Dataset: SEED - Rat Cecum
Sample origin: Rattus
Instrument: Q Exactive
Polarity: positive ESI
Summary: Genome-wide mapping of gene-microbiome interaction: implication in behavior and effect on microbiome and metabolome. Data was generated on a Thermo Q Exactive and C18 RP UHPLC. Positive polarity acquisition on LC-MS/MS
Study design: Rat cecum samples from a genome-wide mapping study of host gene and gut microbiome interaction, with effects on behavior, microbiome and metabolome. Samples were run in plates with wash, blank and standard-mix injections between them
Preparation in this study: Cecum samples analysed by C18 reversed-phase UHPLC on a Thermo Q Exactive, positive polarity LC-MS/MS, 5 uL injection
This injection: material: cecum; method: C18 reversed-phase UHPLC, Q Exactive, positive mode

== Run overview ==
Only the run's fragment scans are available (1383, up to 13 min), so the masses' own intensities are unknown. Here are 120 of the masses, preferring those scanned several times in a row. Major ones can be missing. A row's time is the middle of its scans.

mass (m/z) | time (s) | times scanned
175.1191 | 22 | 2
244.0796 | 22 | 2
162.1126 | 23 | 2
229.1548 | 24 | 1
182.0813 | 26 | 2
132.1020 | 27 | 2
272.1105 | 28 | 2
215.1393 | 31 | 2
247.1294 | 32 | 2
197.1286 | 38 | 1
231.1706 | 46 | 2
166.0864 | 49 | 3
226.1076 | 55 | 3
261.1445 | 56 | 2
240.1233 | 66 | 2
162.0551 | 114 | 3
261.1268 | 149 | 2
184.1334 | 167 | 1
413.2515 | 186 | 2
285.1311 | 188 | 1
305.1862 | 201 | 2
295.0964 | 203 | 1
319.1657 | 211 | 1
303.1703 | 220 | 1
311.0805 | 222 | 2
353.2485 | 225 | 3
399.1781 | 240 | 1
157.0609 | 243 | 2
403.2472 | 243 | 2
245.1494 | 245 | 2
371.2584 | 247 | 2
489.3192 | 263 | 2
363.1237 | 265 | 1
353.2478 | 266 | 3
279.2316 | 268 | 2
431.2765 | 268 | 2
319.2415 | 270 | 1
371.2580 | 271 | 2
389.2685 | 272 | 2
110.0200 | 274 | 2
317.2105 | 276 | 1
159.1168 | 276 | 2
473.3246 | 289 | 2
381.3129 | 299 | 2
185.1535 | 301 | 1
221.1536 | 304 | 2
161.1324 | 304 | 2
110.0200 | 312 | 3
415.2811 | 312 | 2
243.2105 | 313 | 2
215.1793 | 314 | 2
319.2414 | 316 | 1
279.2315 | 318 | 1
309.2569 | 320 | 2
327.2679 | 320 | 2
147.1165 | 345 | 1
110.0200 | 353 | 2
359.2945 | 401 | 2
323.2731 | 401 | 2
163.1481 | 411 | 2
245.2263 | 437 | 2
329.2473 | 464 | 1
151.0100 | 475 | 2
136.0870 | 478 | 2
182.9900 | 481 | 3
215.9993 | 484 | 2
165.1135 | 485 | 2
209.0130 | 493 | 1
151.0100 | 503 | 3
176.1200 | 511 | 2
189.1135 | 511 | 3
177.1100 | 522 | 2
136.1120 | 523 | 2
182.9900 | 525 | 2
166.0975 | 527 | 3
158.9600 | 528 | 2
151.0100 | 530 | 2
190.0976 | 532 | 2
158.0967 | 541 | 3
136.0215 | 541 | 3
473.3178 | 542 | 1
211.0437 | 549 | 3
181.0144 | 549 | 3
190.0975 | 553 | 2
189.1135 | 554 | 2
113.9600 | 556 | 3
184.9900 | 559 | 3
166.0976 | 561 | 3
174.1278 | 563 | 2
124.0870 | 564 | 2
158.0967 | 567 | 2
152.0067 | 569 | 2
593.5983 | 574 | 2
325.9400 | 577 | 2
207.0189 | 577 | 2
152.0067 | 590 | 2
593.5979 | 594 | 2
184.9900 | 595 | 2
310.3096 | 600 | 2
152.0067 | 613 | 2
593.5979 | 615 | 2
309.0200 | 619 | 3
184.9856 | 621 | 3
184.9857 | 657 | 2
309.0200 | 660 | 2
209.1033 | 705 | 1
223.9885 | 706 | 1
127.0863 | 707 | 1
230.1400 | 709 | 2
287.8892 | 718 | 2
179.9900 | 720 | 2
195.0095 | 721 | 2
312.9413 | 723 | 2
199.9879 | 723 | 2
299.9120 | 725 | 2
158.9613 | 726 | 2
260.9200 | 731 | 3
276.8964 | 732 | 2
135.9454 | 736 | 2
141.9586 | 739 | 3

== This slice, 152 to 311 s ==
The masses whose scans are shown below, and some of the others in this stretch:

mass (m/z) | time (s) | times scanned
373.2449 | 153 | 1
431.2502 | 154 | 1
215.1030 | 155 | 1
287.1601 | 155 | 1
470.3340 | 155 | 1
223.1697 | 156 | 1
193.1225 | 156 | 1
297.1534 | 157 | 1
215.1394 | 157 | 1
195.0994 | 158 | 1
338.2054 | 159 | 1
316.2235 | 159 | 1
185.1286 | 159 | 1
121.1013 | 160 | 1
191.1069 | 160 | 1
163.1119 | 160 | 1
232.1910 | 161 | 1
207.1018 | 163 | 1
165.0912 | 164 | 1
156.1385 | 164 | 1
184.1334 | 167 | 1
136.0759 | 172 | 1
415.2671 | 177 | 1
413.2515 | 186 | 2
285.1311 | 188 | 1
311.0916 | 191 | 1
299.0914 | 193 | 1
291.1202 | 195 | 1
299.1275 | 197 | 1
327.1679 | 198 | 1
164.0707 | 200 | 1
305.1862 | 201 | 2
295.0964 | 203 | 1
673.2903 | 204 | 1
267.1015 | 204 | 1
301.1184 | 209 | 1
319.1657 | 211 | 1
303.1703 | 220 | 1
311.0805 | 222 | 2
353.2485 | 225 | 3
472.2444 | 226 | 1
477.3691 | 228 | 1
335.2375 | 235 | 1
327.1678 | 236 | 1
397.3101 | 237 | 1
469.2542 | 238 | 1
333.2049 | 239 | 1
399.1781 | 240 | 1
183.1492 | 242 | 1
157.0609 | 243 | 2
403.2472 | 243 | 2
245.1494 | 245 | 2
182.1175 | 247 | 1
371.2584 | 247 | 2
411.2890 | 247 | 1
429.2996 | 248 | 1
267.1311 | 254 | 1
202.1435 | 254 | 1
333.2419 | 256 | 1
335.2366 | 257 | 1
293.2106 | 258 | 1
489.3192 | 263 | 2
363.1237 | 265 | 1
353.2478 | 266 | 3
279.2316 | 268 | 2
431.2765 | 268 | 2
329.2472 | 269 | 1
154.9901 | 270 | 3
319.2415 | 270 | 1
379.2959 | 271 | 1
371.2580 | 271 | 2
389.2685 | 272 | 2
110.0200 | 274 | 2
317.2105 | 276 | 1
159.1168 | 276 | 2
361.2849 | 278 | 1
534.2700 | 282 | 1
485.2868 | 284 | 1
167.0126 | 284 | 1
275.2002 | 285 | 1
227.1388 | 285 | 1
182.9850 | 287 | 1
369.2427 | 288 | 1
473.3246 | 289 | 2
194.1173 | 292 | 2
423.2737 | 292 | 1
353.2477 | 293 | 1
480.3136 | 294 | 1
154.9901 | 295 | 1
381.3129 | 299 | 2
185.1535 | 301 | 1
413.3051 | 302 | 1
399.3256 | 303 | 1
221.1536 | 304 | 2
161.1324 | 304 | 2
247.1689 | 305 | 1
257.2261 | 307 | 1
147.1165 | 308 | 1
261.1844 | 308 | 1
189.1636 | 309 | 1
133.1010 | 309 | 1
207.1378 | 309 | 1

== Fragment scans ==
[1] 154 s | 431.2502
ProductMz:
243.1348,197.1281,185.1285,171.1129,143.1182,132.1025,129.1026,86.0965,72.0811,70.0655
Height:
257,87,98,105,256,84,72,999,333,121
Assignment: Likely formula C19H34N4O7 ([M+H]+, ion C19H35N4O7+). Confidence 0.97. Class: Polypeptides.
Peaks:
- 243.1348 = C11H19N2O4+
- 197.1281 = C10H17N2O2+
- 185.1285 = C9H17N2O2+
- 171.1129 = C8H15N2O2+
- 143.1182 = C7H15N2O+
- 132.1025 = C6H14NO2+
- 129.1026 = C6H13N2O+
- 86.0965 = C5H12N+
- 72.0811 = C4H10N+
- 70.0655 = C4H8N+

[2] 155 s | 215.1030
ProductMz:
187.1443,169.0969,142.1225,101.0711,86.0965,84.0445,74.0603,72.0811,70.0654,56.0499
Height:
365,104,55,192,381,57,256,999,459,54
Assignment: Ion formula C9H15N2O4+; adduct and structure open. Confidence 0.99. Class: Carboxylic acids and derivatives.
Peaks:
- 169.0969 = C8H13N2O2+
- 101.0711 = C4H9N2O+
- 86.0965 = C5H12N+
- 84.0445 = C4H6NO+
- 74.0603 = C3H8NO+
- 72.0811 = C4H10N+
- 70.0654 = C4H8N+
- 56.0499 = C3H6N+

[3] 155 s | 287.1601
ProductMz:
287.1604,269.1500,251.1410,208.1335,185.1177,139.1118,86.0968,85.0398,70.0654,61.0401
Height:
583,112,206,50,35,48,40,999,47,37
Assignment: Likely formula C13H22N2O5 ([M+H]+, ion C13H23N2O5+). Confidence 0.84.
Peaks:
- 287.1604 = precursor
- 269.1500 = C13H21N2O4+
- 208.1335 = C12H18NO2+
- 139.1118 = C9H15O+
- 85.0398 = C3H5N2O+
- 70.0654 = C4H8N+
Ranked candidates for C13H22N2O5 [M+H]+:
- O=C(O)CCCCCCCC(C(=O)O)C1CNC(=O)N1 (in silico): 13%
- something else: 87%

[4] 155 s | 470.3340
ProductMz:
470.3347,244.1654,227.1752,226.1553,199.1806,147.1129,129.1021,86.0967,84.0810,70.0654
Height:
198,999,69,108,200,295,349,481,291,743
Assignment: Ion formula C23H44N5O5+; adduct and structure open. Confidence 1.00. Class: Polypeptides.
Peaks:
- 470.3347 = precursor
- 244.1654 = C11H22N3O3+
- 227.1752 = C12H23N2O2+
- 226.1553 = C11H20N3O2+
- 199.1806 = C11H23N2O+
- 147.1129 = C6H15N2O2+
- 129.1021 = C6H13N2O+
- 86.0967 = C5H12N+
- 84.0810 = C5H10N+
- 70.0654 = C4H8N+

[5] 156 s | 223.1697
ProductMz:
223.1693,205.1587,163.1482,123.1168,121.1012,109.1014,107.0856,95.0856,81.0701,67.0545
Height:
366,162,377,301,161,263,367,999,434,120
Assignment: Ion formula C14H23O2+; adduct and structure open. Confidence 1.00.
Peaks:
- 223.1693 = precursor
- 205.1587 = C14H21O+
- 163.1482 = C12H19+
- 123.1168 = C9H15+
- 121.1012 = C9H13+
- 109.1014 = C8H13+
- 107.0856 = C8H11+
- 95.0856 = C7H11+
- 81.0701 = C6H9+
- 67.0545 = C5H7+

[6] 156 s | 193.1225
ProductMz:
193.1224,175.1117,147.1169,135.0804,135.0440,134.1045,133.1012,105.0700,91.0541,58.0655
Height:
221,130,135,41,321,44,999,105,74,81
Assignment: Ion formula C12H17O2+; adduct and structure open. Confidence 1.00.
Peaks:
- 193.1224 = precursor
- 175.1117 = C12H15O+
- 147.1169 = C11H15+
- 135.0804 = C9H11O+
- 135.0440 = C8H7O2+
- 133.1012 = C10H13+
- 105.0700 = C8H9+
- 91.0541 = C7H7+

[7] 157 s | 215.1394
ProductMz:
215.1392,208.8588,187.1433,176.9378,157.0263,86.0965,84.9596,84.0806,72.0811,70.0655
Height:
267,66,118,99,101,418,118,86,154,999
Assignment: Likely formula C10H18N2O3 ([M+H]+, ion C10H19N2O3+). Confidence 0.97. Class: Carboxylic acids and derivatives.
Peaks:
- 215.1392 = precursor
- 187.1433 = C9H19N2O2+
- 86.0965 = C5H12N+
- 84.0806 = C5H10N+
- 72.0811 = C4H10N+
- 70.0655 = C4H8N+
Ranked candidates for C10H18N2O3 [M+H]+:
- H-Pro-Val-OH, CC(C)C(NC(=O)C1CCCN1)C(=O)O: 26%
- something else: 74%

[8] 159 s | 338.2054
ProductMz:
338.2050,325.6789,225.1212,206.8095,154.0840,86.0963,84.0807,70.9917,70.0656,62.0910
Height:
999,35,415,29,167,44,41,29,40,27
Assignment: Likely formula C15H29N3O4 ([M+Na]+, ion C15H29N3NaO4+). Confidence 0.95.
Peaks:
- 338.2050 = precursor
- 225.1212 = C9H18N2NaO3+
- 154.0840 = C6H13NNaO2+
- 86.0963 = C5H12N+
- 84.0807 = C5H10N+
- 70.0656 = C4H8N+

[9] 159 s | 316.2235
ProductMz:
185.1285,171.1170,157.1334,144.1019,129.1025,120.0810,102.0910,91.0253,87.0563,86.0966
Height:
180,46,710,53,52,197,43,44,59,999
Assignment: Comes out with scan 8, and together they fit one molecule, C15H29N3O4, as [M+Na]+ there and [M+H]+ here. That would make the ion C15H30N3O4+.
Peaks:
- 185.1285 = C9H17N2O2+
- 171.1170 = C13H15+
- 157.1334 = C8H17N2O+
- 144.1019 = C7H14NO2+
- 129.1025 = C6H13N2O+
- 120.0810 = C8H10N+
- 102.0910 = C5H12NO+
- 86.0966 = C5H12N+
Ranked candidates for C15H29N3O4 [M+H]+:
- Ala-Ile-Ile, CCC(C)C(NC(=O)C(NC(=O)C(C)N)C(C)CC)C(=O)O: 8%
- Ala-Ile-Leu, CCC(C)C(NC(=O)C(C)N)C(=O)NC(CC(C)C)C(=O)O: 6%
- Ala-Leu-Ile, CCC(C)C(NC(=O)C(CC(C)C)NC(=O)C(C)N)C(=O)O: 5%
- Ala-Leu-Leu, CC(C)CC(NC(=O)C(CC(C)C)NC(=O)C(C)N)C(=O)O: 3%
- something else: 78%

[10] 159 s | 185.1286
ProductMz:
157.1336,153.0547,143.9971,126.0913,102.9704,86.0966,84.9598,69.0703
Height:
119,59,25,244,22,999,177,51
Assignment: Ion formula C9H17N2O2+; adduct and structure open. Confidence 0.99.
Peaks:
- 157.1336 = C8H17N2O+
- 126.0913 = C7H12NO+
- 86.0966 = C5H12N+
- 69.0703 = C5H9+

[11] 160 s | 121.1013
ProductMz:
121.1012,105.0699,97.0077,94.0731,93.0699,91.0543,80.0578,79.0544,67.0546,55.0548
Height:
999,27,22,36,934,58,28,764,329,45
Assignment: Ion formula C9H13+; adduct and structure open. Confidence 1.00.
Peaks:
- 121.1012 = precursor
- 93.0699 = C7H9+
- 91.0543 = C7H7+
- 79.0544 = C6H7+
- 67.0546 = C5H7+
- 55.0548 = C4H7+

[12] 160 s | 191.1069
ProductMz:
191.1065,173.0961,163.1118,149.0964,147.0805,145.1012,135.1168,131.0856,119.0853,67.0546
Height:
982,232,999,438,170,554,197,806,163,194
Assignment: Ion formula C12H15O2+; adduct and structure open. May be an in-source fragment. Confidence 1.00.
Peaks:
- 191.1065 = precursor
- 173.0961 = C12H13O+
- 163.1118 = C11H15O+
- 149.0964 = C10H13O+
- 147.0805 = C10H11O+
- 145.1012 = C11H13+
- 135.1168 = C10H15+
- 131.0856 = C10H11+
- 119.0853 = C9H11+
- 67.0546 = C5H7+

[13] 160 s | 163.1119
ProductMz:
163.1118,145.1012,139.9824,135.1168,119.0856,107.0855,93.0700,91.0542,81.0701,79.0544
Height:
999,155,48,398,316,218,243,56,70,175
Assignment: Ion formula C11H15O+; adduct and structure open. Confidence 1.00.
Peaks:
- 163.1118 = precursor
- 145.1012 = C11H13+
- 135.1168 = C10H15+
- 119.0856 = C9H11+
- 107.0855 = C8H11+
- 93.0700 = C7H9+
- 91.0542 = C7H7+
- 81.0701 = C6H9+
- 79.0544 = C6H7+

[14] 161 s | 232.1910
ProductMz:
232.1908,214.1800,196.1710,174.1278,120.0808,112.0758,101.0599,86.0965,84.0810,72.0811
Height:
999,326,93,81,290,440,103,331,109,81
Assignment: Ion formula C12H26NO3+; adduct and structure open. Confidence 0.99.
Peaks:
- 232.1908 = precursor
- 214.1800 = C12H24NO2+
- 120.0808 = C8H10N+
- 112.0758 = C6H10NO+
- 101.0599 = C5H9O2+
- 86.0965 = C5H12N+
- 84.0810 = C5H10N+
- 72.0811 = C4H10N+

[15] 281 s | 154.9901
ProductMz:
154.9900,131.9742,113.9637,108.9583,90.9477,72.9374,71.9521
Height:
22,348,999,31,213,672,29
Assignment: Likely inorganic or metal-containing ion. Confidence 0.80.

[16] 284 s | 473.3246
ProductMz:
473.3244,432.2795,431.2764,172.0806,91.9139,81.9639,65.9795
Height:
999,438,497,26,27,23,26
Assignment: Ion formula probably C29H45O5+. This scan alone may not settle the call.

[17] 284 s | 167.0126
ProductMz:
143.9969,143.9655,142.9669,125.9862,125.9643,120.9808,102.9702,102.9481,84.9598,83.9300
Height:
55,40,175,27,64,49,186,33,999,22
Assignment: Likely inorganic or metal-containing ion. Confidence 0.80.

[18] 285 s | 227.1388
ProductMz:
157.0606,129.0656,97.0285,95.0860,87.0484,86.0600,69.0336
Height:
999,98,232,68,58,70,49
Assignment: Likely pentobarbital, CCCC(C)C1(CC)C(=O)NC(=O)NC1=O (C11H18N2O3, [M+H]+). Confidence 0.73. Class: Azolidines.
Peaks:
- 157.0606 = C6H9N2O3+
- 129.0656 = C5H9N2O2+
- 97.0285 = C5H5O2+
- 95.0860 = C7H11+
- 86.0600 = C4H8NO+
- 69.0336 = C4H5O+
Ranked candidates for C11H18N2O3 [M+H]+:
- pentobarbital, CCCC(C)C1(CC)C(=O)NC(=O)NC1=O: 73%
- something else: 27%

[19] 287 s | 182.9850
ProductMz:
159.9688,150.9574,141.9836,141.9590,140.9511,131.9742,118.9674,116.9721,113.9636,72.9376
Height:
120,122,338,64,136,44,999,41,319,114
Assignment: Likely inorganic or metal-containing ion. Confidence 0.80.

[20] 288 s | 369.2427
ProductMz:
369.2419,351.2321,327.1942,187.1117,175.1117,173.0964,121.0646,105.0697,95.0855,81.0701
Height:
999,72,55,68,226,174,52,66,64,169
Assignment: Ion formula C24H33O3+; adduct and structure open. Confidence 1.00. Class: Steroids and steroid derivatives.
Peaks:
- 369.2419 = precursor
- 351.2321 = C24H31O2+
- 327.1942 = C21H27O3+
- 187.1117 = C13H15O+
- 175.1117 = C12H15O+
- 173.0964 = C12H13O+
- 121.0646 = C8H9O+
- 105.0697 = C8H9+
- 95.0855 = C7H11+
- 81.0701 = C6H9+

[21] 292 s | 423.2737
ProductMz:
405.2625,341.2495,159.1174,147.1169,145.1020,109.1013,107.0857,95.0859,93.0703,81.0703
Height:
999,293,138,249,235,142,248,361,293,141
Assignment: Ion formula C24H39O6+; adduct and structure open. Confidence 0.97.
Peaks:
- 405.2625 = C24H37O5+
- 159.1174 = C12H15+
- 147.1169 = C11H15+
- 145.1020 = C11H13+
- 109.1013 = C8H13+
- 107.0857 = C8H11+
- 95.0859 = C7H11+
- 93.0703 = C7H9+
- 81.0703 = C6H9+

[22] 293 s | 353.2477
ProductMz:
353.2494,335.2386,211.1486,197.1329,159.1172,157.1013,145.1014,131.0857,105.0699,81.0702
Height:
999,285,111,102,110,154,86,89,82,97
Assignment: Ion formula C24H33O2+; adduct and structure open. Confidence 0.99.
Peaks:
- 353.2494 = precursor
- 211.1486 = C16H19+
- 197.1329 = C15H17+
- 159.1172 = C12H15+
- 157.1013 = C12H13+
- 145.1014 = C11H13+
- 131.0857 = C10H11+
- 105.0699 = C8H9+
- 81.0702 = C6H9+

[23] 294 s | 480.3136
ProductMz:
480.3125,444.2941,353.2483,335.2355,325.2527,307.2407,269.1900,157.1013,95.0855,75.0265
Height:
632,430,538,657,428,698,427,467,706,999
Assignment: Likely formula C27H45NO4S ([M+H]+, ion C27H46NO4S+). Confidence 0.95.
Peaks:
- 480.3125 = precursor
- 444.2941 = C27H42NO2S+
- 353.2483 = C24H33O2+
- 325.2527 = C23H33O+
- 269.1900 = C19H25O+
- 157.1013 = C12H13+
- 95.0855 = C7H11+
- 75.0265 = C3H7S+
Ranked candidates for C27H45NO4S [M+H]+:
- CSCCNC(=O)C=CC(C)C1CCC2C3C(O)C(O)C4CC(O)CCC4(C)C3CCC12C (in silico): 11%
- CSCCNC(=O)CC=C(C)C1CCC2C3C(O)CC4CC(O)CCC4(C)C3CC(O)C12C (in silico): 4%
- something else: 85%

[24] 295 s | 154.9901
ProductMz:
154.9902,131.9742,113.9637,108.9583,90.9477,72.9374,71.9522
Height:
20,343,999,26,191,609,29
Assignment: Likely inorganic or metal-containing ion. Confidence 0.80.

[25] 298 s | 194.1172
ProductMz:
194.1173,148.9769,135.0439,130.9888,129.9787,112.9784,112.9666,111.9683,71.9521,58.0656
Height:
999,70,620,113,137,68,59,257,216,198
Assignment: Likely formula C11H16NO2 ([M]+, ion C11H16NO2+).

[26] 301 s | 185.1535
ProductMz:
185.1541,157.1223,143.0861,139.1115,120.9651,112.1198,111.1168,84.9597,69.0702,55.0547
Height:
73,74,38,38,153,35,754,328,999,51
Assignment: Ion formula C11H21O2+; adduct and structure open. Confidence 1.00.
Peaks:
- 185.1541 = precursor
- 157.1223 = C9H17O2+
- 111.1168 = C8H15+
- 69.0702 = C5H9+
- 55.0547 = C4H7+

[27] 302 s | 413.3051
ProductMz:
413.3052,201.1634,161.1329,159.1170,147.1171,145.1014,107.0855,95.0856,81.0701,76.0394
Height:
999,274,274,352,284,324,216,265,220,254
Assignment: Ion formula C27H41O3+; adduct and structure open. Confidence 1.00.
Peaks:
- 413.3052 = precursor
- 201.1634 = C15H21+
- 161.1329 = C12H17+
- 159.1170 = C12H15+
- 147.1171 = C11H15+
- 145.1014 = C11H13+
- 107.0855 = C8H11+
- 95.0856 = C7H11+
- 81.0701 = C6H9+

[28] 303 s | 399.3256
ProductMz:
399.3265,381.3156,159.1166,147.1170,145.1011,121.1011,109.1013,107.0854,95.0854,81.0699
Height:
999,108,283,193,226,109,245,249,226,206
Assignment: Ion formula C27H43O2+; adduct and structure open. Confidence 1.00.
Peaks:
- 399.3265 = precursor
- 381.3156 = C27H41O+
- 159.1166 = C12H15+
- 147.1170 = C11H15+
- 145.1011 = C11H13+
- 121.1011 = C9H13+
- 109.1013 = C8H13+
- 107.0854 = C8H11+
- 95.0854 = C7H11+
- 81.0699 = C6H9+

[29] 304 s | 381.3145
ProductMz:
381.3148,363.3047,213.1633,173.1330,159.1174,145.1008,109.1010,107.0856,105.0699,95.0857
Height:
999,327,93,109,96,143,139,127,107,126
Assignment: Ion formula C27H41O+; adduct and structure open. Confidence 0.99.
Peaks:
- 381.3148 = precursor
- 363.3047 = C27H39+
- 213.1633 = C16H21+
- 173.1330 = C13H17+
- 159.1174 = C12H15+
- 145.1008 = C11H13+
- 109.1010 = C8H13+
- 107.0856 = C8H11+
- 105.0699 = C8H9+
- 95.0857 = C7H11+

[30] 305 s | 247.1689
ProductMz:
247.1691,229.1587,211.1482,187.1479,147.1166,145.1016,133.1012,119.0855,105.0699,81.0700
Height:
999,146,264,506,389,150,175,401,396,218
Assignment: Ion formula C16H23O2+; adduct and structure open. Confidence 1.00.
Peaks:
- 247.1691 = precursor
- 229.1587 = C16H21O+
- 211.1482 = C16H19+
- 187.1479 = C14H19+
- 147.1166 = C11H15+
- 145.1016 = C11H13+
- 133.1012 = C10H13+
- 119.0855 = C9H11+
- 105.0699 = C8H9+
- 81.0700 = C6H9+

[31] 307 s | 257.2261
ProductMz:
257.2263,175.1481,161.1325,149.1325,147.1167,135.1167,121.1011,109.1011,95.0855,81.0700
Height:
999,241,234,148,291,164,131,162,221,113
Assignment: Ion formula C19H29+; adduct and structure open. Confidence 1.00.
Peaks:
- 257.2263 = precursor
- 175.1481 = C13H19+
- 161.1325 = C12H17+
- 149.1325 = C11H17+
- 147.1167 = C11H15+
- 135.1167 = C10H15+
- 121.1011 = C9H13+
- 109.1011 = C8H13+
- 95.0855 = C7H11+
- 81.0700 = C6H9+
Ranked candidates:
- Androstane-3,17-diol, CC12CCC3C(CCC4CC(O)CCC43C)C1CCC2O as [M+H-2H2O]+: 14%
- CC12CCCC1C1CC=C3CC(O)CCC3(C)C1CC2 as [M+H-H2O]+: 9%
- CC12CCCC=C1CCC1C2CCC2(C)C(O)CCC12 as [M+H-H2O]+: 9%
- something else: 68%

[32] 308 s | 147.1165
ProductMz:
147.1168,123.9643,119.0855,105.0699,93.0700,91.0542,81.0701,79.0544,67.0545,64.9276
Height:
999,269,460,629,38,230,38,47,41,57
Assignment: Ion formula C11H15+; adduct and structure open. Confidence 1.00.
Peaks:
- 147.1168 = precursor
- 119.0855 = C9H11+
- 105.0699 = C8H9+
- 93.0700 = C7H9+
- 91.0542 = C7H7+
- 81.0701 = C6H9+
- 79.0544 = C6H7+
- 67.0545 = C5H7+

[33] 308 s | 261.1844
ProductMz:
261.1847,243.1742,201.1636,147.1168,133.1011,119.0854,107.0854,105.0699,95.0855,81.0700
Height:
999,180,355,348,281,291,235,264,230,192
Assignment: Ion formula C17H25O2+; adduct and structure open. Confidence 1.00.
Peaks:
- 261.1847 = precursor
- 243.1742 = C17H23O+
- 201.1636 = C15H21+
- 147.1168 = C11H15+
- 133.1011 = C10H13+
- 119.0854 = C9H11+
- 107.0854 = C8H11+
- 105.0699 = C8H9+
- 95.0855 = C7H11+
- 81.0700 = C6H9+

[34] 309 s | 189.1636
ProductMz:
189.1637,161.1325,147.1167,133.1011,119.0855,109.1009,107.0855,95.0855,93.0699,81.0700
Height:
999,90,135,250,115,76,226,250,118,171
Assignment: Ion formula C14H21+; adduct and structure open. Confidence 1.00.
Peaks:
- 189.1637 = precursor
- 161.1325 = C12H17+
- 147.1167 = C11H15+
- 133.1011 = C10H13+
- 119.0855 = C9H11+
- 109.1009 = C8H13+
- 107.0855 = C8H11+
- 95.0855 = C7H11+
- 93.0699 = C7H9+
- 81.0700 = C6H9+

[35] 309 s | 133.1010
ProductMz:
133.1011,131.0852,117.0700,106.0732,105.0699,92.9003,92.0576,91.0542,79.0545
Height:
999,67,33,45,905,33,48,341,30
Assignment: Ion formula C10H13+; adduct and structure open. Confidence 1.00.
Peaks:
- 133.1011 = precursor
- 105.0699 = C8H9+
- 91.0542 = C7H7+

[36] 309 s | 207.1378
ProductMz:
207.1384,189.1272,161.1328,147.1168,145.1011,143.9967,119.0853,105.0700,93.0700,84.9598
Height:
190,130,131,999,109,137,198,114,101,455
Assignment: Ion formula C13H19O2+; adduct and structure open. Confidence 1.00.
Peaks:
- 207.1384 = precursor
- 189.1272 = C13H17O+
- 161.1328 = C12H17+
- 147.1168 = C11H15+
- 145.1011 = C11H13+
- 119.0853 = C9H11+
- 105.0700 = C8H9+
- 93.0700 = C7H9+

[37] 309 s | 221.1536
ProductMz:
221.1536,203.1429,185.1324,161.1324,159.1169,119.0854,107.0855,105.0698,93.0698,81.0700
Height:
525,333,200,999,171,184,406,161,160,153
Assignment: Ion formula C14H21O2+; adduct and structure open. Confidence 1.00.
Peaks:
- 221.1536 = precursor
- 203.1429 = C14H19O+
- 185.1324 = C14H17+
- 161.1324 = C12H17+
- 159.1169 = C12H15+
- 119.0854 = C9H11+
- 107.0855 = C8H11+
- 105.0698 = C8H9+
- 93.0698 = C7H9+
- 81.0700 = C6H9+

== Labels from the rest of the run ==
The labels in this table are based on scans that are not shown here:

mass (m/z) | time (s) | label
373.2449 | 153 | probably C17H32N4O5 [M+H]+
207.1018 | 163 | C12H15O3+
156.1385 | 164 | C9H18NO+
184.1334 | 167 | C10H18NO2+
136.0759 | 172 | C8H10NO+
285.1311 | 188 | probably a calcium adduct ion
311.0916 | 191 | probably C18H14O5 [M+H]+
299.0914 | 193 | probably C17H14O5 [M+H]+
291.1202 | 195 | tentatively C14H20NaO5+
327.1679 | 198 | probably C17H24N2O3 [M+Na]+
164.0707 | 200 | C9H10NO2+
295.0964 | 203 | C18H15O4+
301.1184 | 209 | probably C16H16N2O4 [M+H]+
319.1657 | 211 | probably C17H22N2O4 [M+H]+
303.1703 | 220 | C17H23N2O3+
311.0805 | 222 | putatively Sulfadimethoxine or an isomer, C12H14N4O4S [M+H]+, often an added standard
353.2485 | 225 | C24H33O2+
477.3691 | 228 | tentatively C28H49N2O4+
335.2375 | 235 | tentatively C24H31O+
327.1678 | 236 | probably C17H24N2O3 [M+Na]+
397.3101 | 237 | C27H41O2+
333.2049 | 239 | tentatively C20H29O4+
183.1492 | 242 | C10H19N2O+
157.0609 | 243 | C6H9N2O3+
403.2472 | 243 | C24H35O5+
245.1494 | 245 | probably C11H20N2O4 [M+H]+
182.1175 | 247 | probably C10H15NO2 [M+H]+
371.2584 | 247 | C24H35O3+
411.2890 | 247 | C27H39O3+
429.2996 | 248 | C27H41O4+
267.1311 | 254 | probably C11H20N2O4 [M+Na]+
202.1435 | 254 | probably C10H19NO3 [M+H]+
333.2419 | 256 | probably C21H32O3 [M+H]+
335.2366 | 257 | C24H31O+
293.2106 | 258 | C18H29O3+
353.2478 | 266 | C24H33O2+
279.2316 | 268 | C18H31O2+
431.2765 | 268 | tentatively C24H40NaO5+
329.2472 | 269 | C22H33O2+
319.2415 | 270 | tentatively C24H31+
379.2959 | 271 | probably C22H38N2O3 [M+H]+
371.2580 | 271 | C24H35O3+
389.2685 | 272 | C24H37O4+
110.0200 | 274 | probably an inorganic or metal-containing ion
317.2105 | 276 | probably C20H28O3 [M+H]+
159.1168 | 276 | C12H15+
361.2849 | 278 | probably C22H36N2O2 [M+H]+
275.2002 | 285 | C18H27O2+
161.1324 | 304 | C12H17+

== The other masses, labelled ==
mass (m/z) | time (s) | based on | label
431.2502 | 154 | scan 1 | probably C19H34N4O7 [M+H]+
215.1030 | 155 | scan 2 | C9H15N2O4+
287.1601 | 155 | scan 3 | probably C13H22N2O5 [M+H]+
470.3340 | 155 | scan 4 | C23H44N5O5+
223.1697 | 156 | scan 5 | C14H23O2+
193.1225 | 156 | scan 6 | C12H17O2+
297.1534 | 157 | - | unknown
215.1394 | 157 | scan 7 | probably C10H18N2O3 [M+H]+
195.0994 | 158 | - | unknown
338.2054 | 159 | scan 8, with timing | probably [M+Na]+ of the molecule that gives 316.2235 (C15H29N3O4)
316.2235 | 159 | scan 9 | probably C15H29N3O4 [M+H]+
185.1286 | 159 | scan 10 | C9H17N2O2+
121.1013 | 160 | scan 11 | C9H13+
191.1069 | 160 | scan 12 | C12H15O2+
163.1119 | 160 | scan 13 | C11H15O+
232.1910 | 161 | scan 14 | C12H26NO3+
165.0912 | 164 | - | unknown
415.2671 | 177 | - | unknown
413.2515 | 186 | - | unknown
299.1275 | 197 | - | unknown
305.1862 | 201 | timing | probably [M+H]+ of the molecule that gives 327.1679 (C17H24N2O3)
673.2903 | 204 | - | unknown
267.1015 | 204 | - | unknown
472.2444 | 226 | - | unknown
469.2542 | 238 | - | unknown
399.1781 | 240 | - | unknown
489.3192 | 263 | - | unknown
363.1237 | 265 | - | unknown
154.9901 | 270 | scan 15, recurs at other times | probably an inorganic or metal-containing ion (perhaps background, or a peak's tail)
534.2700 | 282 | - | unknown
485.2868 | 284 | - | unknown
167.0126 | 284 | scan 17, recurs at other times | probably an inorganic or metal-containing ion (perhaps background, or a peak's tail)
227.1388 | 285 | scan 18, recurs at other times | likely pentobarbital, C11H18N2O3 [M+H]+ (perhaps background, or a peak's tail)
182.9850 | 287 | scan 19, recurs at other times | probably an inorganic or metal-containing ion (perhaps background, or a peak's tail)
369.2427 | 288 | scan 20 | C24H33O3+
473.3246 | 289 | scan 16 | tentatively C29H45O5+
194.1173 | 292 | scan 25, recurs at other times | probably C11H16NO2 [M]+ (perhaps background, or a peak's tail)
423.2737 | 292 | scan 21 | C24H39O6+
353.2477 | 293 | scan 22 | C24H33O2+
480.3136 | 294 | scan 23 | probably C27H45NO4S [M+H]+
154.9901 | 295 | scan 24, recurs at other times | probably an inorganic or metal-containing ion (perhaps background, or a peak's tail)
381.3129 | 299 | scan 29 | C27H41O+
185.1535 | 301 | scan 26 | C11H21O2+
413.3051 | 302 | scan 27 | C27H41O3+
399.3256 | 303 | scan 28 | C27H43O2+
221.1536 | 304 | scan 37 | C14H21O2+
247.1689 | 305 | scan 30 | C16H23O2+
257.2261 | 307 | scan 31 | C19H29+
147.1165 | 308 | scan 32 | C11H15+
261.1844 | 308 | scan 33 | C17H25O2+
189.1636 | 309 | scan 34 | C14H21+
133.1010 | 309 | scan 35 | C10H13+
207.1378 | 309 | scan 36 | C13H19O2+

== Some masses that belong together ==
- At 159 s, 2 masses probably come from one molecule, C15H29N3O4: 316.2235 [M+H]+ and 338.2054 [M+Na]+.
- At 198 s, 2 masses probably come from one molecule, C17H24N2O3: 327.1679 [M+Na]+ and 305.1862 [M+H]+.